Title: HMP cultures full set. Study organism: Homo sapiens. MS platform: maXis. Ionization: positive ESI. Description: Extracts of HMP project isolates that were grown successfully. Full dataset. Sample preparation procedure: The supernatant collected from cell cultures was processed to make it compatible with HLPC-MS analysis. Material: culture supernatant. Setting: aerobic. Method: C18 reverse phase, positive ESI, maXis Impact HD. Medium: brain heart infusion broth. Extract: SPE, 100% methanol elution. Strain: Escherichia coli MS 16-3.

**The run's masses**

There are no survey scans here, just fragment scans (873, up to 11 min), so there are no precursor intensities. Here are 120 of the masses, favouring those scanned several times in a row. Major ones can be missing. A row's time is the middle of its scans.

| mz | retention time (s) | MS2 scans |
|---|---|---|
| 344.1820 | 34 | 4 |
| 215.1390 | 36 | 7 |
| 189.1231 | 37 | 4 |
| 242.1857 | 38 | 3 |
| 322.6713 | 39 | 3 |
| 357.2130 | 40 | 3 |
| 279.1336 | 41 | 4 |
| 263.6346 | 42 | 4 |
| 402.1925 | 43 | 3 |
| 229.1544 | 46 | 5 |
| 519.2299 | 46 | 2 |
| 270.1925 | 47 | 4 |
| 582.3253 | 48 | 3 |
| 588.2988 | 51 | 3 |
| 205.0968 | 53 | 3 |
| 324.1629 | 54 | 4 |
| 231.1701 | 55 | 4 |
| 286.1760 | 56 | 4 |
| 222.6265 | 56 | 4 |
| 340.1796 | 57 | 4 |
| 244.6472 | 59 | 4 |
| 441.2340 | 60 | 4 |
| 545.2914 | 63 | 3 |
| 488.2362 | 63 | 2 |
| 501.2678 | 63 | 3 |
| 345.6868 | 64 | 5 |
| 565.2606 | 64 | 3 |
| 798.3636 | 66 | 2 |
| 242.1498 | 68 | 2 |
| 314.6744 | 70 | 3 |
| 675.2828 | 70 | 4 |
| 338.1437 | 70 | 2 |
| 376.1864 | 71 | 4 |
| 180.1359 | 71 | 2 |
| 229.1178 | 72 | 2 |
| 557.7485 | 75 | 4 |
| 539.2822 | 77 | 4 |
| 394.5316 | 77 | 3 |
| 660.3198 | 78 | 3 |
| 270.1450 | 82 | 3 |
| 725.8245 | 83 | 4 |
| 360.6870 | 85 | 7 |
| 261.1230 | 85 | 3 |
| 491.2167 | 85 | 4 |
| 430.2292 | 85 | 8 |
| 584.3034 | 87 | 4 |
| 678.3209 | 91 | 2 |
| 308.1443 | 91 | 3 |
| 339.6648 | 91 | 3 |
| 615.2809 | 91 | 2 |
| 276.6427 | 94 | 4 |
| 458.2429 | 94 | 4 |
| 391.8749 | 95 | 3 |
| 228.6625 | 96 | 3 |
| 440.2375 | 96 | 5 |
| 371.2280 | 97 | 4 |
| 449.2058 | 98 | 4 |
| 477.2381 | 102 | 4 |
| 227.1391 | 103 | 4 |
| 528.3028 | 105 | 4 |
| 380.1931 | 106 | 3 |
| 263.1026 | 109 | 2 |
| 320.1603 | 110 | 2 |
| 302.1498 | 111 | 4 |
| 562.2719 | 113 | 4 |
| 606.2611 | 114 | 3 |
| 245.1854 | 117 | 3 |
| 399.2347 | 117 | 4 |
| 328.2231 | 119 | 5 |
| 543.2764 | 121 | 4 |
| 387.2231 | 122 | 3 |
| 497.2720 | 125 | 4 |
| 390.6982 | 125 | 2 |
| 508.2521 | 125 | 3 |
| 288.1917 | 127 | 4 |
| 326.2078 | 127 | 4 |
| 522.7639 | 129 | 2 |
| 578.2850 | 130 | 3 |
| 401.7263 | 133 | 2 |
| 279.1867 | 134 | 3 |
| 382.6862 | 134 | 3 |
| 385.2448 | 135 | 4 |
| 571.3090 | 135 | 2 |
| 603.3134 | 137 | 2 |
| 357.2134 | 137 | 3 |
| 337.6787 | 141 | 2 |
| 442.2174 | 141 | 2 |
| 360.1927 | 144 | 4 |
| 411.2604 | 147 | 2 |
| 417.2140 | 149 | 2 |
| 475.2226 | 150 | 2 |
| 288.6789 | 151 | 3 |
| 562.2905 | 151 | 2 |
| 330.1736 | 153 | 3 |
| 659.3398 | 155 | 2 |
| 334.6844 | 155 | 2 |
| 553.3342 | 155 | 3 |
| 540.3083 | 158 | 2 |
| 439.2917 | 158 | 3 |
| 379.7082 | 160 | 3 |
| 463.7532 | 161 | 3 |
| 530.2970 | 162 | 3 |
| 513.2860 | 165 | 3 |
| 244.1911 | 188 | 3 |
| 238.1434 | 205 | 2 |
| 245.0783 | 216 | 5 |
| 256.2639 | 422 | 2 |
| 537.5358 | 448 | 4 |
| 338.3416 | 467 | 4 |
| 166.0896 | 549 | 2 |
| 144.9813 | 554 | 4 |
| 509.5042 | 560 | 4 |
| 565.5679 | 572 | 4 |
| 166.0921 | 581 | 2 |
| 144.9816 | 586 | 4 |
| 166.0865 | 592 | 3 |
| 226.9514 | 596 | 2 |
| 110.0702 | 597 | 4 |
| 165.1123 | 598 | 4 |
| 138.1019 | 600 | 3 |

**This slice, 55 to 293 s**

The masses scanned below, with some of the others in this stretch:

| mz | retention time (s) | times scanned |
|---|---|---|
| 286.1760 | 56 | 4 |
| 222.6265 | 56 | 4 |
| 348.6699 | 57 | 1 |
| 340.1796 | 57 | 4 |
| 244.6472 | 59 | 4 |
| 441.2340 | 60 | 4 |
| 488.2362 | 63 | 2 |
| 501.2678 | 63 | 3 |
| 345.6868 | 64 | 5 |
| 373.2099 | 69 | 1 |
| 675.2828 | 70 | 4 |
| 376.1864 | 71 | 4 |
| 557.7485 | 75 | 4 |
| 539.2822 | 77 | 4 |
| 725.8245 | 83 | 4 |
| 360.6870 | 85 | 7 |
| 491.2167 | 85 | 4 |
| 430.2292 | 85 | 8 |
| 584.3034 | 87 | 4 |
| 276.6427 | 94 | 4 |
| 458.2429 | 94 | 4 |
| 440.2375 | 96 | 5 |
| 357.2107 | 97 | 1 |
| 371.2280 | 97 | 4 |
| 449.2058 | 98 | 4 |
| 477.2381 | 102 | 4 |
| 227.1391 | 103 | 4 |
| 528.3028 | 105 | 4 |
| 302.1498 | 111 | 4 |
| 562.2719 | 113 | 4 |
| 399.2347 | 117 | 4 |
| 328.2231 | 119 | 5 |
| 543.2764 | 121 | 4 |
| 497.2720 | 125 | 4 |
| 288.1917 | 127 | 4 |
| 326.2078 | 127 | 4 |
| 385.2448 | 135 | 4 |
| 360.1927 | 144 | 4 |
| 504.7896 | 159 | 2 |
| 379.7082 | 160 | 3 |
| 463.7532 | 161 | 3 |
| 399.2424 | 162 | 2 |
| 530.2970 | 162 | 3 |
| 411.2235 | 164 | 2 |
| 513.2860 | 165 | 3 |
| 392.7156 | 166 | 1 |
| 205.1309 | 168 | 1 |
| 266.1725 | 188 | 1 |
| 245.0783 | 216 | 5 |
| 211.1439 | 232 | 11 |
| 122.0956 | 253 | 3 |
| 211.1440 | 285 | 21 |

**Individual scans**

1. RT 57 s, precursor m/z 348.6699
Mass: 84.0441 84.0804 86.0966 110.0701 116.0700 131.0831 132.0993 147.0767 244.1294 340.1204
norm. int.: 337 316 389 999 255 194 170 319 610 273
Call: By mass alone: 116.0700 C5H10NO2+, 86.0966 C5H12N+, 84.0804 C5H10N+, 84.0441 C4H6NO+. Formula: undetermined. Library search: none.

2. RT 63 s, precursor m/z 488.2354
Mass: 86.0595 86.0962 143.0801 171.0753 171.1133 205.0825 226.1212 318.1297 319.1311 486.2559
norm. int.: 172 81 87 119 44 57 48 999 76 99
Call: [M+H]+ of C20H33N5O9; a weak lead is CC(C)CC(NC(=O)CN)C(=O)N1CC(O)CC1C(=O)NCC(=O)NC(CCC(=O)O)C(=O)O or something close to it. (p = 0.51).
Chance of each structure for C20H33N5O9 [M+H]+:
  CC(C)CC(NC(=O)CN)C(=O)N1CC(O)CC1C(=O)NCC(=O)NC(CCC(=O)O)C(=O)O 41%
  CCC(C)C(NC(=O)CN)C(=O)N1CC(O)CC1C(=O)NCC(=O)NC(CCC(=O)O)C(=O)O (in silico) 4%
  something else 55%
Peaks:
  86.0595 C4H8NO+
  86.0962 C5H12N+
  143.0801 C6H11N2O2+
  171.0753 C7H11N2O3+
  171.1133 C8H15N2O2+
  205.0825 C7H13N2O5+
  226.1212 C15H16NO+
  318.1297 C12H20N3O7+

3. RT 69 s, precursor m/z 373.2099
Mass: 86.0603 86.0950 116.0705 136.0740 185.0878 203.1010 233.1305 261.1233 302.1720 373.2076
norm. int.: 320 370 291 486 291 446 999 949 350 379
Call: Ion C16H29N4O6+, likely [M+H]+ of C16H28N4O6; structure open. This scan alone may not settle the call. (p = 0.84).
Chance of each structure for C16H28N4O6 [M+H]+:
  CC(C)CC(NC(=O)CNC(=O)C1CC(O)CN1C(=O)C(C)N)C(=O)O (in silico) 10%
  something else 90%
Peaks:
  86.0603 C4H8NO+
  86.0950 C5H12N+
  116.0705 C5H10NO2+
  136.0740 C6H8N4+•
  203.1010 C8H15N2O4+
  261.1233 C14H17N2O3+
  373.2076 C16H29N4O6+ precursor

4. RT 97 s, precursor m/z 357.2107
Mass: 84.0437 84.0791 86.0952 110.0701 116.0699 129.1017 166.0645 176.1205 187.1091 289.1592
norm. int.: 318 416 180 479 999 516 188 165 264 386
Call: Ion C16H29N4O5+, likely [M+H]+ of C16H28N4O5; structure open. (p = 0.90).
Peaks:
  84.0437 C4H6NO+
  86.0952 C5H12N+
  110.0701 C5H8N3+
  116.0699 C5H10NO2+
  129.1017 C6H13N2O+
  166.0645 C12H8N+
  187.1091 C11H13N3+•

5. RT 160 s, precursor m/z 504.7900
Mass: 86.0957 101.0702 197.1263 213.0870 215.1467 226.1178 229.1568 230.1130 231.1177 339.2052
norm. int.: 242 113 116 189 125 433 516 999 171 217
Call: By mass alone: 101.0702 C4H9N2O+, 86.0957 C5H12N+. Formula: undetermined. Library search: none.

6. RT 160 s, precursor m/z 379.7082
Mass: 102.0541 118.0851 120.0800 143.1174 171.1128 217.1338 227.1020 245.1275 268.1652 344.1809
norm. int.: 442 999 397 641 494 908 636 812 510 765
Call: By mass alone: 120.0800 C8H10N+, 118.0851 C5H12NO2+, 102.0541 C4H8NO2+. Formula: undetermined. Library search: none.

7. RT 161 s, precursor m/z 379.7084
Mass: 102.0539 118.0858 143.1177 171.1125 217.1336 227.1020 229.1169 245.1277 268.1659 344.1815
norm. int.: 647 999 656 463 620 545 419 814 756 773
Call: By mass alone: 118.0858 C5H12NO2+, 102.0539 C4H8NO2+. Formula: undetermined. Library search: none.

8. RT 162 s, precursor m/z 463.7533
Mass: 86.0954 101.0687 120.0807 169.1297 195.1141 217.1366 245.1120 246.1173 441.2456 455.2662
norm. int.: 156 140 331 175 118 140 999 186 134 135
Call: By mass alone: 120.0807 C8H10N+, 86.0954 C5H12N+. Formula: undetermined. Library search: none.

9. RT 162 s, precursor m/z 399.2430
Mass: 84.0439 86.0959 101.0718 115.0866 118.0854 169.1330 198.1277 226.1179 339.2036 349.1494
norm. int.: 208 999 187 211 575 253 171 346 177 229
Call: By mass alone: 118.0854 C5H12NO2+, 115.0866 C5H11N2O+, 101.0718 C4H9N2O+, 86.0959 C5H12N+, 84.0439 C4H6NO+. Formula: undetermined. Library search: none.

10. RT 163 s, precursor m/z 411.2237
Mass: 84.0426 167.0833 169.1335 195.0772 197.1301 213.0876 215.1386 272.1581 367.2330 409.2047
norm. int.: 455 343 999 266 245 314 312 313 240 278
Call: Ion C19H31N4O6+, likely [M+H]+ of C19H30N4O6; structure open. This scan alone may not settle the call. (p = 0.74).
Peaks:
  169.1335 C9H17N2O+
  195.0772 C9H11N2O3+
  213.0876 C9H13N2O4+
  215.1386 C10H19N2O3+
  272.1581 C12H22N3O4+
  367.2330 C18H31N4O4+

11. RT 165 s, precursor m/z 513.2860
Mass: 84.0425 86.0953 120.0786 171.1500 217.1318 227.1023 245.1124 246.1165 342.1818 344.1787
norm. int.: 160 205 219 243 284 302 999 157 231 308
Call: By mass alone: 171.1500 C9H19N2O+, 86.0953 C5H12N+. Formula: undetermined. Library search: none.

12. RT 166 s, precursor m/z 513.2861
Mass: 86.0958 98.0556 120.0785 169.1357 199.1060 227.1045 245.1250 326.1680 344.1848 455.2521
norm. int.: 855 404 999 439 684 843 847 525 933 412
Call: By mass alone: 86.0958 C5H12N+. Formula: undetermined. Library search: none.

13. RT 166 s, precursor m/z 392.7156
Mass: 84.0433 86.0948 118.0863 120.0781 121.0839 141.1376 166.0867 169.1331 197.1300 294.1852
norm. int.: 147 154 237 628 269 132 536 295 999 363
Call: By mass alone: 141.1376 C8H17N2+, 118.0863 C5H12NO2+. Formula: undetermined. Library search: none.

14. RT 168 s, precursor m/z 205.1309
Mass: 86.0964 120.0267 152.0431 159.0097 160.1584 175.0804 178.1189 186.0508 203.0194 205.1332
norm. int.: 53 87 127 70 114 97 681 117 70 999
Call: Mass differences fit HCN to 178.1189. By mass alone: 86.0964 C5H12N+. Formula: undetermined. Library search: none.

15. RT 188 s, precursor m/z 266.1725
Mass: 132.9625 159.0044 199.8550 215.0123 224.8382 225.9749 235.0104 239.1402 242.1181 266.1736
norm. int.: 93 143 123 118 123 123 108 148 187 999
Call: Ion formula C13H25NNaO3+; adduct and structure open. Another ion of the same compound would help confirm this.

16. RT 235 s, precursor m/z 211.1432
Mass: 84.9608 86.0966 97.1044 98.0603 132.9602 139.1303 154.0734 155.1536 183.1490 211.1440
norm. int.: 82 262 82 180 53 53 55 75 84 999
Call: Ion formula C11H19N2O2+; adduct and structure open. (p = 0.93).
Chance of each structure for C11H18N2O2 [M+H]+:
  CCCCC1NC(=O)C2CCCN2C1=O 9%
  Cyclo(proline-leucine), CC(C)CC1NC(=O)C2CCCN2C1=O 9%
  something else 82%
Peaks:
  86.0966 C5H12N+
  98.0603 C5H8NO+
  154.0734 C7H10N2O2+•
  155.1536 C9H19N2+
  183.1490 C10H19N2O+
  211.1440 C11H19N2O2+ precursor

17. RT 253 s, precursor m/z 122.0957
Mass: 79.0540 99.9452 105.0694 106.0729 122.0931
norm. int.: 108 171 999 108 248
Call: Ion formula C8H12N+; adduct and structure open. (p = 0.99).
Peaks:
  79.0540 C6H7+
  105.0694 C8H9+

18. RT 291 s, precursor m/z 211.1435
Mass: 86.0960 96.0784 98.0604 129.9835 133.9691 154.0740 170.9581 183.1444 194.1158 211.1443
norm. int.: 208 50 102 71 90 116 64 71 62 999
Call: Ion formula C11H19N2O2+; adduct and structure open. (p = 0.96).
Chance of each structure for C11H18N2O2 [M+H]+:
  CCCCC1NC(=O)C2CCCN2C1=O 14%
  Cyclo(proline-leucine), CC(C)CC1NC(=O)C2CCCN2C1=O 12%
  something else 74%
Peaks:
  86.0960 C5H12N+
  98.0604 C5H8NO+
  154.0740 C7H10N2O2+•
  194.1158 C11H16NO2+
  211.1443 C11H19N2O2+ precursor

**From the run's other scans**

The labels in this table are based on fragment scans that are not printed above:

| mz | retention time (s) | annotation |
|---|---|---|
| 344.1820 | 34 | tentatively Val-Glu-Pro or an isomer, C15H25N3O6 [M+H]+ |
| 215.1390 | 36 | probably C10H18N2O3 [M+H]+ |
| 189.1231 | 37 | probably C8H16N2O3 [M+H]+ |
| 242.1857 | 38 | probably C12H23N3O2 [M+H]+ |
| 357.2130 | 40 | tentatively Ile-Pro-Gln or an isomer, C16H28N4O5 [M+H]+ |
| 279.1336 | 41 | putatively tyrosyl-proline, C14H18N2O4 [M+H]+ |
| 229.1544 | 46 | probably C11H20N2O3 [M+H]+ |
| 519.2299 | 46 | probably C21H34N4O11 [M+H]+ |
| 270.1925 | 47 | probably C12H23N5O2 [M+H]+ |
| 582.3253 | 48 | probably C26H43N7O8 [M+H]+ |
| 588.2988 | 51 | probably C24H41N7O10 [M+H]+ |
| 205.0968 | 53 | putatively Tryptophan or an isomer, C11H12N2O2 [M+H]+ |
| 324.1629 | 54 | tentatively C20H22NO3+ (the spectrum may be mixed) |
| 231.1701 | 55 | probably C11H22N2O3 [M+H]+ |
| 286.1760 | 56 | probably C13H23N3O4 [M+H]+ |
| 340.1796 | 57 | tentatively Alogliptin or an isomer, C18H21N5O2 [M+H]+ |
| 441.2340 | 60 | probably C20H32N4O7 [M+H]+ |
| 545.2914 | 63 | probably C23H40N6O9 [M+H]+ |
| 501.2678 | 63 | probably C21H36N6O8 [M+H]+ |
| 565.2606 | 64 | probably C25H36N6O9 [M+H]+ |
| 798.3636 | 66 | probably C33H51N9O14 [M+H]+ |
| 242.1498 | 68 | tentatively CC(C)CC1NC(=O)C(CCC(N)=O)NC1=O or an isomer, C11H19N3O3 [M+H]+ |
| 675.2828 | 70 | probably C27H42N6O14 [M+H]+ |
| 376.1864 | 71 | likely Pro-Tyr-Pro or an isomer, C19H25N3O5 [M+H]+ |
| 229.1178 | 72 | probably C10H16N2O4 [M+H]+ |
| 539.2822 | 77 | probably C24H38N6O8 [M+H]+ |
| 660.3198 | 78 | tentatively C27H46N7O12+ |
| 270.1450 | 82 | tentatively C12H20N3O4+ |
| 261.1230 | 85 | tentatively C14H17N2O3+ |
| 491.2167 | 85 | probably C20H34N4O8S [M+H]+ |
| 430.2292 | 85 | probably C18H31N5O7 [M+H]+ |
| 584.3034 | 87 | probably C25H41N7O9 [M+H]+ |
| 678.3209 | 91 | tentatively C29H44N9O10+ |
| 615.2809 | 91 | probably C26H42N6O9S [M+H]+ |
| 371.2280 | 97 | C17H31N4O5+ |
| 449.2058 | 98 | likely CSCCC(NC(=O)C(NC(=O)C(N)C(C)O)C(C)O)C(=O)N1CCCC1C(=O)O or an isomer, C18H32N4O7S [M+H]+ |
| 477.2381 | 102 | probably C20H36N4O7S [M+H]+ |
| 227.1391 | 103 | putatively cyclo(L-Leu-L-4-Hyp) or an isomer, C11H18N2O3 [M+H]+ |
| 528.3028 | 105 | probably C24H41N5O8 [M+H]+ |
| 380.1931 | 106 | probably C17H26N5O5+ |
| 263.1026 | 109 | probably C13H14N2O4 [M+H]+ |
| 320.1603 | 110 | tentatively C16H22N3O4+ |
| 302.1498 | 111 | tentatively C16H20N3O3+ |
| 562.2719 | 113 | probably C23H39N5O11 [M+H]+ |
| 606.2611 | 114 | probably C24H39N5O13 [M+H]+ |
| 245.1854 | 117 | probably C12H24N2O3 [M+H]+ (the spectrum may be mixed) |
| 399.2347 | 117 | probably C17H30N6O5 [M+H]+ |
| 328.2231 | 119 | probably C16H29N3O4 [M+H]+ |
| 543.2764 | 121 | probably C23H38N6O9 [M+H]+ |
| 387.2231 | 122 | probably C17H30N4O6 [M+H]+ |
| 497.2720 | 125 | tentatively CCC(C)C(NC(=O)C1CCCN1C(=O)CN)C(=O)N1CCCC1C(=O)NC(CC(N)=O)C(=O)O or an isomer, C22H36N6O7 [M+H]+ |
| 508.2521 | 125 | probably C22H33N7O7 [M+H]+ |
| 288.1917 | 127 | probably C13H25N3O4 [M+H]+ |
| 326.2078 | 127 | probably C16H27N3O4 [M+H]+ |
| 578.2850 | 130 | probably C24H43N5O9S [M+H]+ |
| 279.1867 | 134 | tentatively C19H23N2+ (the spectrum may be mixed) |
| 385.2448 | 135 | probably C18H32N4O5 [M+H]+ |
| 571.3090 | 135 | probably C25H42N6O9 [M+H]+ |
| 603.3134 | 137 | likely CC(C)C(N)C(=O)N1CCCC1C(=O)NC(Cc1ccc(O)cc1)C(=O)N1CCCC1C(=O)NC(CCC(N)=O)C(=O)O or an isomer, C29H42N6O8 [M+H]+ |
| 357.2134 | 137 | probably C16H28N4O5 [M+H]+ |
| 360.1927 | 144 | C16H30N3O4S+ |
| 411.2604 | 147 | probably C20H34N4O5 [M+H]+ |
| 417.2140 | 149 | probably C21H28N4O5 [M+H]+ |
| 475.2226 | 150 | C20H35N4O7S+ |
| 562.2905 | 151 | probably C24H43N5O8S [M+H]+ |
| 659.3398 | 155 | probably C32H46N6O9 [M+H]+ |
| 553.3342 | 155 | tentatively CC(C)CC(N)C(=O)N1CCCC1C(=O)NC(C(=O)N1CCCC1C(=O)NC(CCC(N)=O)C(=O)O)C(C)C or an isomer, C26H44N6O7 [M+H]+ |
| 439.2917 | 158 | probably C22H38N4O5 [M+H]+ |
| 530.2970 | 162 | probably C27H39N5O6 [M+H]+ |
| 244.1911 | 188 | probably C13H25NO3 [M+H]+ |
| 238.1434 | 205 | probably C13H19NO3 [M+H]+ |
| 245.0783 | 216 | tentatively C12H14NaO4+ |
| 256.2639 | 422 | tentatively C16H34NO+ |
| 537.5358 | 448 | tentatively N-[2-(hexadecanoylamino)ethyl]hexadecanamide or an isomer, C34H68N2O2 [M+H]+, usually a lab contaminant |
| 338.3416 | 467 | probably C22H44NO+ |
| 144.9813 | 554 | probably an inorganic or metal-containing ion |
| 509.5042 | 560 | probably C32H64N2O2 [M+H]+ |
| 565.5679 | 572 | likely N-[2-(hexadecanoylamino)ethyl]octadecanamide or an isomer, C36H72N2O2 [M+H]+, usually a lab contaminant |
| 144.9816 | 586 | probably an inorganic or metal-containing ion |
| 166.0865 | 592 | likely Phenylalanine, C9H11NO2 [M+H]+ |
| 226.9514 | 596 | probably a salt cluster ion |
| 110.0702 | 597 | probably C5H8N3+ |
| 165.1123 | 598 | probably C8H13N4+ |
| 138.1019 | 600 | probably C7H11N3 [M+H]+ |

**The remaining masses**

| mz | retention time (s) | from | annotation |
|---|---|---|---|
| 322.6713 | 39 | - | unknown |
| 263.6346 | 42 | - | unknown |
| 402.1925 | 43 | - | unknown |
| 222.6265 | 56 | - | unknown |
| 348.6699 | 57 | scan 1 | unknown |
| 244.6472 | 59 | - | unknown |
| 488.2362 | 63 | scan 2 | tentatively CC(C)CC(NC(=O)CN)C(=O)N1CC(O)CC1C(=O)NCC(=O)NC(CCC(=O)O)C(=O)O or an isomer, C20H33N5O9 [M+H]+ |
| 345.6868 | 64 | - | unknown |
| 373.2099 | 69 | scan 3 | probably C16H28N4O6 [M+H]+ |
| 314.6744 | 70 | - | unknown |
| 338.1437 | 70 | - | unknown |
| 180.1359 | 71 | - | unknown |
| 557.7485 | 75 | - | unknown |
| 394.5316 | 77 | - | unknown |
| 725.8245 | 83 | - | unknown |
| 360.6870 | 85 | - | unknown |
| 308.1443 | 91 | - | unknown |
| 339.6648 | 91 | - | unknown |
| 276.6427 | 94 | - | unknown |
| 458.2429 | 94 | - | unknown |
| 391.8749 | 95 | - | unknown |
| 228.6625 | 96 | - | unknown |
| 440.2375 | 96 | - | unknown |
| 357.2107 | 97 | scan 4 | probably C16H28N4O5 [M+H]+ |
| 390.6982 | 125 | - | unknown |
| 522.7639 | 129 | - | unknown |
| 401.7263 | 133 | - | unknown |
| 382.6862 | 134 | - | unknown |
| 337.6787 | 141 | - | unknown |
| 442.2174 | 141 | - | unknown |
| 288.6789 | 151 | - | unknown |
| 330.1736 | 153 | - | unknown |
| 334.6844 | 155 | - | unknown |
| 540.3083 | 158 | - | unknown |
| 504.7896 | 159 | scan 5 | unknown |
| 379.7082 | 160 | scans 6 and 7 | unknown |
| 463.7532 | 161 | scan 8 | unknown |
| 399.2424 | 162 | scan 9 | unknown |
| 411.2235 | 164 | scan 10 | probably C19H30N4O6 [M+H]+ |
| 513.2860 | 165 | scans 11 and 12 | unknown |
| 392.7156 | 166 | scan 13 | unknown |
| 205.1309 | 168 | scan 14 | unknown |
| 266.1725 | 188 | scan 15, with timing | probably [M+Na]+ of the molecule that gives 244.1911 (C13H25NO3) |
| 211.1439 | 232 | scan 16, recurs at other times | C11H19N2O2+ (perhaps background, or a peak's tail) |
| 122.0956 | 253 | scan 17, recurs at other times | C8H12N+ (perhaps background, or a peak's tail) |
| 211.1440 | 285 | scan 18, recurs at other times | C11H19N2O2+ (perhaps background, or a peak's tail) |
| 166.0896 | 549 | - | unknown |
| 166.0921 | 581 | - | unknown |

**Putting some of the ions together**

- At 188 s, 2 masses probably come from one molecule, C13H25NO3: 244.1911 [M+H]+ and 266.1725 [M+Na]+.